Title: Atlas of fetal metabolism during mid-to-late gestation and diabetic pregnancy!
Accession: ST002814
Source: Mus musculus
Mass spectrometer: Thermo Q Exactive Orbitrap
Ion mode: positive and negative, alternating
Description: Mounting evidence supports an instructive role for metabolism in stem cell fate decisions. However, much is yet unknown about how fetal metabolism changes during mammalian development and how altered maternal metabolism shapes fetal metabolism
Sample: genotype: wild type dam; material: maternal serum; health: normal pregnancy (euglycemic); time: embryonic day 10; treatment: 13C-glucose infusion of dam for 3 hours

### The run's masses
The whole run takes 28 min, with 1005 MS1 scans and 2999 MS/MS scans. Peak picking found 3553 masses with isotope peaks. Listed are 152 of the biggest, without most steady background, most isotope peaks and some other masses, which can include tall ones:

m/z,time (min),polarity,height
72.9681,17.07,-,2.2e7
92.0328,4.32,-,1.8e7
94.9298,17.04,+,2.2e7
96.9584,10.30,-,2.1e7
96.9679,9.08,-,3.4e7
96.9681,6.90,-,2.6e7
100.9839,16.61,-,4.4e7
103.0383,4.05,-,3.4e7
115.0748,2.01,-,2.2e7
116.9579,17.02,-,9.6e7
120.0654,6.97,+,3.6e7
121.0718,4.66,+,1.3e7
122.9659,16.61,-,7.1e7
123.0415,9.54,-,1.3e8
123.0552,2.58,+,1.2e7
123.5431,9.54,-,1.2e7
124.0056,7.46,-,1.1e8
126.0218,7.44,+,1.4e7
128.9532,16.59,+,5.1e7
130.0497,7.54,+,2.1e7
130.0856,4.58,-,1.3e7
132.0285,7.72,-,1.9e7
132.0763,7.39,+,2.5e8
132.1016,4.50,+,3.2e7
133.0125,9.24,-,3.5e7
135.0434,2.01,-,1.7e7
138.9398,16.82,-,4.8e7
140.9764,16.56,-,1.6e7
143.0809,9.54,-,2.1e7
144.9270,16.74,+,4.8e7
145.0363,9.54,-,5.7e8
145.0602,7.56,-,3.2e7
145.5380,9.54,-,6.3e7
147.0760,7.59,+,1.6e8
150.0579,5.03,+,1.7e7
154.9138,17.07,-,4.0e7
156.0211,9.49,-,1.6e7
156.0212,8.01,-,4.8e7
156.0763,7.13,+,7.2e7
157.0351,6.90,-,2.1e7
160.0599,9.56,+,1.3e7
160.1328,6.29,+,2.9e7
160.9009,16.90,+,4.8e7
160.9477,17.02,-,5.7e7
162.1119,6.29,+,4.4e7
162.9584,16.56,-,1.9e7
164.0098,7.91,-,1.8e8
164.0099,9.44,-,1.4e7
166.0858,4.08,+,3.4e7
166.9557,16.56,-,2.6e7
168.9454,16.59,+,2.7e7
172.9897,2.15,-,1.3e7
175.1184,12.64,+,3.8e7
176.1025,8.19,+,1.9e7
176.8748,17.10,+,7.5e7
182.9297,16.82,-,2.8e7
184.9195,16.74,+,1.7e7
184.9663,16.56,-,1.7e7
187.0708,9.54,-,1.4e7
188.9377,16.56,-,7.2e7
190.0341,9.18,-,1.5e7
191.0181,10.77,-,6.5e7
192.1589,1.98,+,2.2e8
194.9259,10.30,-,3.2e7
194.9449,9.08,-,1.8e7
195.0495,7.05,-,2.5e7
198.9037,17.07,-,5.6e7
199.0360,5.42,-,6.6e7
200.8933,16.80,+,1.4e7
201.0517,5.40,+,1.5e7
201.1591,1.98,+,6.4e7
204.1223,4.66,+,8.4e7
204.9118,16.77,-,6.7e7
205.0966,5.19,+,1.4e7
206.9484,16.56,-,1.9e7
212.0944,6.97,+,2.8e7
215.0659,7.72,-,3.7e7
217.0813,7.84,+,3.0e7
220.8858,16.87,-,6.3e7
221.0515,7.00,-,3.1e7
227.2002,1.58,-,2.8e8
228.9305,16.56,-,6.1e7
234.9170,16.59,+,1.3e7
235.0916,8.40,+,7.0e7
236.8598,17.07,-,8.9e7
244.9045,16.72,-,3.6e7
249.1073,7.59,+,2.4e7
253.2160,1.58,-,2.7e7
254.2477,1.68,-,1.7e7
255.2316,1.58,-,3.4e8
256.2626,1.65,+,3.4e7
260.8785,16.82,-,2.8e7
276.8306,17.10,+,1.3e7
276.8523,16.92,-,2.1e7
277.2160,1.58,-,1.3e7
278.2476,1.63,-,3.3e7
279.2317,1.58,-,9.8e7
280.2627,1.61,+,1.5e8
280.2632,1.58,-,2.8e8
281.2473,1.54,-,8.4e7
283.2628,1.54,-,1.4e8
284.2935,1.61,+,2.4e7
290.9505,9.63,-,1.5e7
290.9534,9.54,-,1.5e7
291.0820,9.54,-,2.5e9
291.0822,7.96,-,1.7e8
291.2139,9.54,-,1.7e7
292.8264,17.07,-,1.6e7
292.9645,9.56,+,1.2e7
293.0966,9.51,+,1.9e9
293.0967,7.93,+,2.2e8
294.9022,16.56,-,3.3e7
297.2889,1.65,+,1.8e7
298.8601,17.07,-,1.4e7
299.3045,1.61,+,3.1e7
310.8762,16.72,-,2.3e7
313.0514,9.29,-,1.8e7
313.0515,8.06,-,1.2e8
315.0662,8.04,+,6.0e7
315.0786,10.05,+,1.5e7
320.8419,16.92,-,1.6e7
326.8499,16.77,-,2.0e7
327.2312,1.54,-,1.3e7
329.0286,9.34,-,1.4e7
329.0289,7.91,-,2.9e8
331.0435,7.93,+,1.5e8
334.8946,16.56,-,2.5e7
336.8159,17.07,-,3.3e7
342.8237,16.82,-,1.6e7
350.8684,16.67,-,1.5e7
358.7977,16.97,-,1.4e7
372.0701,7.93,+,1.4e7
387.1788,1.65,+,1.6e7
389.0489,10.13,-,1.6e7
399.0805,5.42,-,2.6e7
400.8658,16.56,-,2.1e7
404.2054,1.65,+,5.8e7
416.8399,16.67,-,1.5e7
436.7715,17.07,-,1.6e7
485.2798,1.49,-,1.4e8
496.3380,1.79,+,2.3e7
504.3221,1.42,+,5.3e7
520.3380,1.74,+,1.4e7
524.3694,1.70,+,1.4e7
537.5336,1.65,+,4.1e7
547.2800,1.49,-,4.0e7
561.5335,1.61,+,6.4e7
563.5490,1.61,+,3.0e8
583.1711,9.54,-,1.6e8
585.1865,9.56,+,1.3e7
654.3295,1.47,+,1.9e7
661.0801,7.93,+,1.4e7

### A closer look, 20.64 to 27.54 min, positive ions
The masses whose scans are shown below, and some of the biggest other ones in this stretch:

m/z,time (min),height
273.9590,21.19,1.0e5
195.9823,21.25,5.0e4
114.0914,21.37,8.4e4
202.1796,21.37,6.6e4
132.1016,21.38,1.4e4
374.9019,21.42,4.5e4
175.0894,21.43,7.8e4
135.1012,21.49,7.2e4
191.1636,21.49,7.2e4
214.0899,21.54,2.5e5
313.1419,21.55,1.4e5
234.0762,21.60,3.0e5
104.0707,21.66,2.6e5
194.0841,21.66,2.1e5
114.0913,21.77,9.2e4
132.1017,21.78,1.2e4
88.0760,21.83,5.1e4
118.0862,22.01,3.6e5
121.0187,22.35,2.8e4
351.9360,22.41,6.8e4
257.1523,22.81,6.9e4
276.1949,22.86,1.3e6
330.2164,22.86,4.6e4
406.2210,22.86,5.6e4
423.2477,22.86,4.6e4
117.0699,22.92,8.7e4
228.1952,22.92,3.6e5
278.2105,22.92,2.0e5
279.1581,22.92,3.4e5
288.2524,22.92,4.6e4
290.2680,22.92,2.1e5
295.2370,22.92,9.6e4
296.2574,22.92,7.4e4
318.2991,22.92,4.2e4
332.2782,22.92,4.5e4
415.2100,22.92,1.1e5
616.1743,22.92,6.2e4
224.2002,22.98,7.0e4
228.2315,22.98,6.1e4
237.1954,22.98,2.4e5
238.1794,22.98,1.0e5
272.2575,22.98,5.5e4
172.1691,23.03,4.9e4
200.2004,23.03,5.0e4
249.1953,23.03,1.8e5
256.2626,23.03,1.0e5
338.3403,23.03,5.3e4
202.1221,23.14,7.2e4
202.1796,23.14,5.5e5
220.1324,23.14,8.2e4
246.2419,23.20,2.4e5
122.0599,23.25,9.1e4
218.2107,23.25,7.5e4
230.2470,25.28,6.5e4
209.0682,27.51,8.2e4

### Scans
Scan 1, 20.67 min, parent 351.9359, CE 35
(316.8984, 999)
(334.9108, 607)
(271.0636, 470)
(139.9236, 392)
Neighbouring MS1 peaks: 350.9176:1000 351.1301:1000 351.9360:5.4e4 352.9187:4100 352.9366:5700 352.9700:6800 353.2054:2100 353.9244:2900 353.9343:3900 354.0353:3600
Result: Reads as inorganic or metal-containing ion.

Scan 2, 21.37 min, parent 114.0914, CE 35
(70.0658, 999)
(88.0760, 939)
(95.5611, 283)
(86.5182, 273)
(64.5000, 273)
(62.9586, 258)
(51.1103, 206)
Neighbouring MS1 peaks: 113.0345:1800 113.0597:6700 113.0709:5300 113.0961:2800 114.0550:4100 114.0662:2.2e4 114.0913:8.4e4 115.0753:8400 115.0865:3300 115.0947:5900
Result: Ion C6H12NO+, likely [M+H]+ of C6H11NO; structure open.
Assigned peaks:
88.0760 C4H10NO+
70.0658 C4H8N+
Structure candidates for C6H11NO [M+H]+, most likely first:
2,4,5-trimethyl-2,5-dihydro-1,3-oxazole, CC1=NC(C)OC1C: 26%
other: 74%

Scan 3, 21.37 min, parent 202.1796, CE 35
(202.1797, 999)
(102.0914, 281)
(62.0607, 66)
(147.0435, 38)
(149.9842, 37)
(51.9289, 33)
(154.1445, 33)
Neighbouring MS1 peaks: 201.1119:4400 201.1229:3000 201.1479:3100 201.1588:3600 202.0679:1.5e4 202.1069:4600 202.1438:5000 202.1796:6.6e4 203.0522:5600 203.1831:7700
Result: [M+H]+ of C11H23NO2, probably 4-Hydroxy-1-(2-hydroxyethyl)-2,2,6,6-tetramethylpiperidine, CC1(C)CC(O)CC(C)(C)N1CCO.
Assigned peaks:
202.1797 precursor
102.0914 C5H12NO+
62.0607 C2H8NO+
Structure candidates for C11H23NO2 [M+H]+, most likely first:
4-Hydroxy-1-(2-hydroxyethyl)-2,2,6,6-tetramethylpiperidine, CC1(C)CC(O)CC(C)(C)N1CCO: 75%
other: 25%

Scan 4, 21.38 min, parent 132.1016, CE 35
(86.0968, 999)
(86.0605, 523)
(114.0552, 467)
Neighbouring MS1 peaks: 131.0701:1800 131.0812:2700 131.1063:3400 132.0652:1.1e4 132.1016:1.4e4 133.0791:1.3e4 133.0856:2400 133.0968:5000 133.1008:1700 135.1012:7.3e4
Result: Ion C6H14NO2+, likely [M+H]+ of C6H13NO2; structure open.
Assigned peaks:
86.0968 C5H12N+
86.0605 C4H8NO+
Structure candidates for C6H13NO2 [M+H]+, most likely first:
Isoleucine, CCC(C)C(N)C(=O)O: 26%
Leucine, CC(C)CC(N)C(=O)O: 4%
other: 70%

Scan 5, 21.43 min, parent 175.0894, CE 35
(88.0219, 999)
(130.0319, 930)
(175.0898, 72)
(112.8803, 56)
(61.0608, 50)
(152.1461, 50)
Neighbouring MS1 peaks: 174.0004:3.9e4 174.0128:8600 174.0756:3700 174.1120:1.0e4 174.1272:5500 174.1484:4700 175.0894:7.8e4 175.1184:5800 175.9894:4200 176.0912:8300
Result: [M+H]+ of C7H14N2OS; best candidate, uncertain: N,N-dimethylmorpholine-4-carbothioamide, CN(C)C(=S)N1CCOCC1. This scan alone may not settle the call.
Assigned peaks:
175.0898 precursor
130.0319 C5H8NOS+
88.0219 C3H6NS+
Structure candidates for C7H14N2OS [M+H]+, most likely first:
N,N-dimethylmorpholine-4-carbothioamide, CN(C)C(=S)N1CCOCC1: 55%
other: 45%

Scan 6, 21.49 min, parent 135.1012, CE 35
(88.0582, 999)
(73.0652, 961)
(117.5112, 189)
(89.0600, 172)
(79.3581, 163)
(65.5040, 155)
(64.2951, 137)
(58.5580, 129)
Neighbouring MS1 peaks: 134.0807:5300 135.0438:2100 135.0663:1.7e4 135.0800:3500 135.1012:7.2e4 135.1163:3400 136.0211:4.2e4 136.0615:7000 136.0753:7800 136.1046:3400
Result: Ion C6H15O3+, likely [M+H]+ of C6H14O3; structure open. Some main peaks are unassigned, so the spectrum may be mixed.

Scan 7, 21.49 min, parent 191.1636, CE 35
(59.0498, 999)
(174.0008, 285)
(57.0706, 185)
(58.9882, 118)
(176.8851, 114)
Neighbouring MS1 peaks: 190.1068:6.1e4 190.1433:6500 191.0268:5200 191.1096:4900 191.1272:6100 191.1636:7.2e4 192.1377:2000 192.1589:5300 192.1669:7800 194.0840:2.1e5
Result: Ion C10H23O3+, likely [M+H]+ of C10H22O3; structure open.
Assigned peaks:
59.0498 C3H7O+
57.0706 C4H9+
Structure candidates for C10H22O3 [M+H]+, most likely first:
3-(3-butoxypropoxy)propan-1-ol, CCCCOCCCOCCCO (in silico): 11%
3-[3-(2-methylpropoxy)propoxy]propan-1-ol, CC(C)COCCCOCCCO: 3%
other: 86%

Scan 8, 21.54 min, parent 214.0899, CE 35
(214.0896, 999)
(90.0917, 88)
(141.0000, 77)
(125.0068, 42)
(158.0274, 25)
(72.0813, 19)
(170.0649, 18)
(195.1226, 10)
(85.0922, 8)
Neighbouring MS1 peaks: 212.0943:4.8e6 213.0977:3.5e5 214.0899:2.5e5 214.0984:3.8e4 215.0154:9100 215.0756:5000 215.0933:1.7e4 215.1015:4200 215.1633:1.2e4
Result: Tentative composition C7H18NO4S+. The selected precursor is its M+2 isotope peak.

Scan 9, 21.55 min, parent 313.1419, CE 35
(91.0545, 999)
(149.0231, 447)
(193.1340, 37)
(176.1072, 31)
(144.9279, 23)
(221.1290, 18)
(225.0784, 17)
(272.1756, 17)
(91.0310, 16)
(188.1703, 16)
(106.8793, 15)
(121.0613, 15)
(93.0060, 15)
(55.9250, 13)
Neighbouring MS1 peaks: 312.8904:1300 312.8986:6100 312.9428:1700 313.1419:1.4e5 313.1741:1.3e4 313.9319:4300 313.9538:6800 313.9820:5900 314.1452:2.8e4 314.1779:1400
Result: Likely Benzyl butyl phthalate, CCCCOC(=O)c1ccccc1C(=O)OCc1ccccc1 or a close isomer (C19H20O4, [M+H]+). Likely class: Benzene and substituted derivatives.
Assigned peaks:
149.0231 C8H5O3+
91.0545 C7H7+

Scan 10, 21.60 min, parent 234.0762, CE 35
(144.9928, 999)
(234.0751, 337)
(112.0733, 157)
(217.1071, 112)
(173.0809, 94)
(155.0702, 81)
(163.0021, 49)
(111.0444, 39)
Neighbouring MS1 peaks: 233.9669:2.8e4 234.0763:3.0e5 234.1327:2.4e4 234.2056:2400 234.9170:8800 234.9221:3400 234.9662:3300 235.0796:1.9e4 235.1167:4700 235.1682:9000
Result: [M+Na]+ of C7H17NO4S; best candidate, uncertain: C[N+](C)(CCO)CCCS(=O)(=O)[O-]. Likely class: Organic sulfonic acids and derivatives.
Assigned peaks:
234.0751 precursor
144.9928 C3H6NaO3S+
112.0733 C4H11NNaO+
Structure candidates for C7H17NO4S [M+Na]+, most likely first:
C[N+](C)(CCO)CCCS(=O)(=O)[O-]: 59%
other: 41%

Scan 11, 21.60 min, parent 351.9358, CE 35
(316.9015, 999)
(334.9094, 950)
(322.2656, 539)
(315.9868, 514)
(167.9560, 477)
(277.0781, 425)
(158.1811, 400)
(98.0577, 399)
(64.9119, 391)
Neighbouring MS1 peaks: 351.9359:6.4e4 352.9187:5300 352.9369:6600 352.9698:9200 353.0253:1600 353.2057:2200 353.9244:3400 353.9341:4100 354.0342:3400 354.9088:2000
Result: Reads as inorganic or metal-containing ion.

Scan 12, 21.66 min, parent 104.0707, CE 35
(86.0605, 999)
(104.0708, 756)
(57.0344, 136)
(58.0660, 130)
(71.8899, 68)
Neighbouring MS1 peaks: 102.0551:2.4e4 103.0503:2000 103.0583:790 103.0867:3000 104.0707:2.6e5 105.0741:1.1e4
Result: [M+H]+ of C4H9NO2; best candidate, uncertain: 3-aminoisobutanoic acid, CC(CN)C(=O)O.
Assigned peaks:
104.0708 precursor
86.0605 C4H8NO+
58.0660 C3H8N+
57.0344 C3H5O+
Structure candidates for C4H9NO2 [M+H]+, most likely first:
3-aminoisobutanoic acid, CC(CN)C(=O)O: 62%
other: 38%

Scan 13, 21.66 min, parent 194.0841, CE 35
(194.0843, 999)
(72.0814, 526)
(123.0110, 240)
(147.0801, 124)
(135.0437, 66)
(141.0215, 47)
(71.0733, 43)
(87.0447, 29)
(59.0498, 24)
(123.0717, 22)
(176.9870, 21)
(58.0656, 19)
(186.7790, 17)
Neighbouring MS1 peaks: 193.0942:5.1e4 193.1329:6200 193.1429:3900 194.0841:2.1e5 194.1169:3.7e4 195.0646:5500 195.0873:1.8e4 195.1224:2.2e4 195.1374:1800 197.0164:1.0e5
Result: Tentative composition C7H16NO3S+.
Assigned peaks:
194.0843 precursor
123.0110 C3H7O3S+
87.0447 C4H7O2+
72.0814 C4H10N+
59.0498 C3H7O+

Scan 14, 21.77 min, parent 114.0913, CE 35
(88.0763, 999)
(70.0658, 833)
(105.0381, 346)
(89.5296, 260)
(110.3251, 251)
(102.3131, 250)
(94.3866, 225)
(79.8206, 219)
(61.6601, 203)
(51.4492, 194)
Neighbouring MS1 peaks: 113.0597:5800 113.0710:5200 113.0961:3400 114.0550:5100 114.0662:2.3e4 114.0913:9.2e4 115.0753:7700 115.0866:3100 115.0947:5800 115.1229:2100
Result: Ion C6H12NO+, likely [M+H]+ of C6H11NO; structure open. Some main peaks are unassigned, so the spectrum may be mixed.

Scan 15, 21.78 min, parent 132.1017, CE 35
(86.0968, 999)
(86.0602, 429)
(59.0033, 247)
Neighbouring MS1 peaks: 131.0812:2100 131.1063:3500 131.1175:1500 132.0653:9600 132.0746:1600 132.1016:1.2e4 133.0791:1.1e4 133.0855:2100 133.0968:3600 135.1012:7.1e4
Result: Ion C6H14NO2+, likely [M+H]+ of C6H13NO2; structure open. The spectrum may be mixed.
Assigned peaks:
86.0968 C5H12N+
86.0602 C4H8NO+
Structure candidates for C6H13NO2 [M+H]+, most likely first:
Isoleucine, CCC(C)C(N)C(=O)O: 27%
Leucine, CC(C)CC(N)C(=O)O: 4%
other: 69%

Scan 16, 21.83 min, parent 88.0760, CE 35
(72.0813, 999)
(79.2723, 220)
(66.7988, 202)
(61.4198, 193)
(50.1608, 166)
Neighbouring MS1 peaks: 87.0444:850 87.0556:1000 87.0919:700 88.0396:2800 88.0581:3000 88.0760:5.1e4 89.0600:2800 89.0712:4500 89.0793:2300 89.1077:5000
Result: Ion formula C4H10NO+; adduct and structure open. This scan alone may not settle the call.

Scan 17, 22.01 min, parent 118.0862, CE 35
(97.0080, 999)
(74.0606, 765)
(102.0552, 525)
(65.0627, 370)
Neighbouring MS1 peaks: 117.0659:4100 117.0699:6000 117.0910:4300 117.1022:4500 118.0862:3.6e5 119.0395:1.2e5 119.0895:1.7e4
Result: Ion formula C5H12NO2+; adduct and structure open. Some main peaks are unassigned, so the spectrum may be mixed.

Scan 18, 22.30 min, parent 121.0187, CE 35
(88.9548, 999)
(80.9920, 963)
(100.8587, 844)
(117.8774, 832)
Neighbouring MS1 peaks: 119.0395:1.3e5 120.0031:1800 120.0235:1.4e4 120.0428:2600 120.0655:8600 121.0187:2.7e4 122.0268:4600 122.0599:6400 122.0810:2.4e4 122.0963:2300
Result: Reads as inorganic or metal-containing ion.

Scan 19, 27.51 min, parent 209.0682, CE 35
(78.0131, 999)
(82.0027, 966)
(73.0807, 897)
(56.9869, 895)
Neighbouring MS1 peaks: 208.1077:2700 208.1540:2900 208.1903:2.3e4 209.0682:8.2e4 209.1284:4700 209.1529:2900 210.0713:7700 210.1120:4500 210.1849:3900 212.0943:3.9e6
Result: Tentative composition C8H14KN2O2+. This ion alone may not settle the call. Some main peaks are unassigned, so the spectrum may be mixed.

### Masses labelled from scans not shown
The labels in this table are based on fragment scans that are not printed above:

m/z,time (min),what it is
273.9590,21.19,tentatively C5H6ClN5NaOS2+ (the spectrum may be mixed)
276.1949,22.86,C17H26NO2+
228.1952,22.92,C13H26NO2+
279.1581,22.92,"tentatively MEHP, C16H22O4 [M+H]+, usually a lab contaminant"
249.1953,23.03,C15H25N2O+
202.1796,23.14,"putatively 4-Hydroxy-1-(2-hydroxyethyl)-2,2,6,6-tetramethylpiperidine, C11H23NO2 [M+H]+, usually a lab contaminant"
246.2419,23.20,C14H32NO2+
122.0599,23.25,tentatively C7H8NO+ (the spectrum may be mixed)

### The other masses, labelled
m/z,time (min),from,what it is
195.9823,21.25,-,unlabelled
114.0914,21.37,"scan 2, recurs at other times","probably C6H11NO [M+H]+ (perhaps background, or a peak's tail)"
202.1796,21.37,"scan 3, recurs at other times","likely 4-Hydroxy-1-(2-hydroxyethyl)-2,2,6,6-tetramethylpiperidine, C11H23NO2 [M+H]+, usually a lab contaminant (perhaps background, or a peak's tail)"
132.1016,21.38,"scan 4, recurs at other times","probably C6H13NO2 [M+H]+ (perhaps background, or a peak's tail)"
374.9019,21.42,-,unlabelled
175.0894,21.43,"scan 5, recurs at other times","tentatively N,N-dimethylmorpholine-4-carbothioamide, C7H14N2OS [M+H]+ (perhaps background, or a peak's tail)"
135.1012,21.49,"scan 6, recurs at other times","probably C6H14O3 [M+H]+ (the spectrum may be mixed) (perhaps background, or a peak's tail)"
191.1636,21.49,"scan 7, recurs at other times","probably C10H22O3 [M+H]+ (perhaps background, or a peak's tail)"
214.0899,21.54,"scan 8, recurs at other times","perhaps an isotope peak of C7H18NO4S+ (perhaps background, or a peak's tail)"
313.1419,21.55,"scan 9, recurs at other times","likely Benzyl butyl phthalate or an isomer, C19H20O4 [M+H]+, usually a lab contaminant (perhaps background, or a peak's tail)"
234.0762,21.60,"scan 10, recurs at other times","tentatively C[N+](C)(CCO)CCCS(=O)(=O)[O-], C7H17NO4S [M+Na]+, usually a lab contaminant (perhaps background, or a peak's tail)"
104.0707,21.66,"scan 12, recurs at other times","tentatively 3-aminoisobutanoic acid, C4H9NO2 [M+H]+ (perhaps background, or a peak's tail)"
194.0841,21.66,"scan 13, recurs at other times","tentatively C7H16NO3S+ (perhaps background, or a peak's tail)"
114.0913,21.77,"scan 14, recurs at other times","probably C6H11NO [M+H]+ (the spectrum may be mixed) (perhaps background, or a peak's tail)"
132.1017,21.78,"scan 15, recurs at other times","probably C6H13NO2 [M+H]+ (the spectrum may be mixed) (perhaps background, or a peak's tail)"
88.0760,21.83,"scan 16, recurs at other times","probably C4H10NO+ (perhaps background, or a peak's tail)"
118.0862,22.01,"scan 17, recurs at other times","probably C5H12NO2+ (the spectrum may be mixed) (perhaps background, or a peak's tail)"
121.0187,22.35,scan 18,probably an inorganic or metal-containing ion
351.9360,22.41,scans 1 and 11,probably an inorganic or metal-containing ion
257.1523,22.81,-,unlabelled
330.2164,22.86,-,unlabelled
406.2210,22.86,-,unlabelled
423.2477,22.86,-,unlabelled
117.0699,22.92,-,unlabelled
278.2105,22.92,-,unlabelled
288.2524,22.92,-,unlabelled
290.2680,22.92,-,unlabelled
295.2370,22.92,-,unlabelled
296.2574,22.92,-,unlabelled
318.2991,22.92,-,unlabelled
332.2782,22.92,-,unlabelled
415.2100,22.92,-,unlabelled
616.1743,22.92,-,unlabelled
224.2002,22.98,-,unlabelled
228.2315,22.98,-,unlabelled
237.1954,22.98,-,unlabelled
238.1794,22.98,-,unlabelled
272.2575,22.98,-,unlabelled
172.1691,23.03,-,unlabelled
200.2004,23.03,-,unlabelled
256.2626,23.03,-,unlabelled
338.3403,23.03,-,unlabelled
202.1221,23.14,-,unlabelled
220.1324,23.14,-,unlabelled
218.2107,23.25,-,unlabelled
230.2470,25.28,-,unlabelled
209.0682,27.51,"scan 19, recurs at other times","tentatively C8H14KN2O2+ (the spectrum may be mixed) (perhaps background, or a peak's tail)"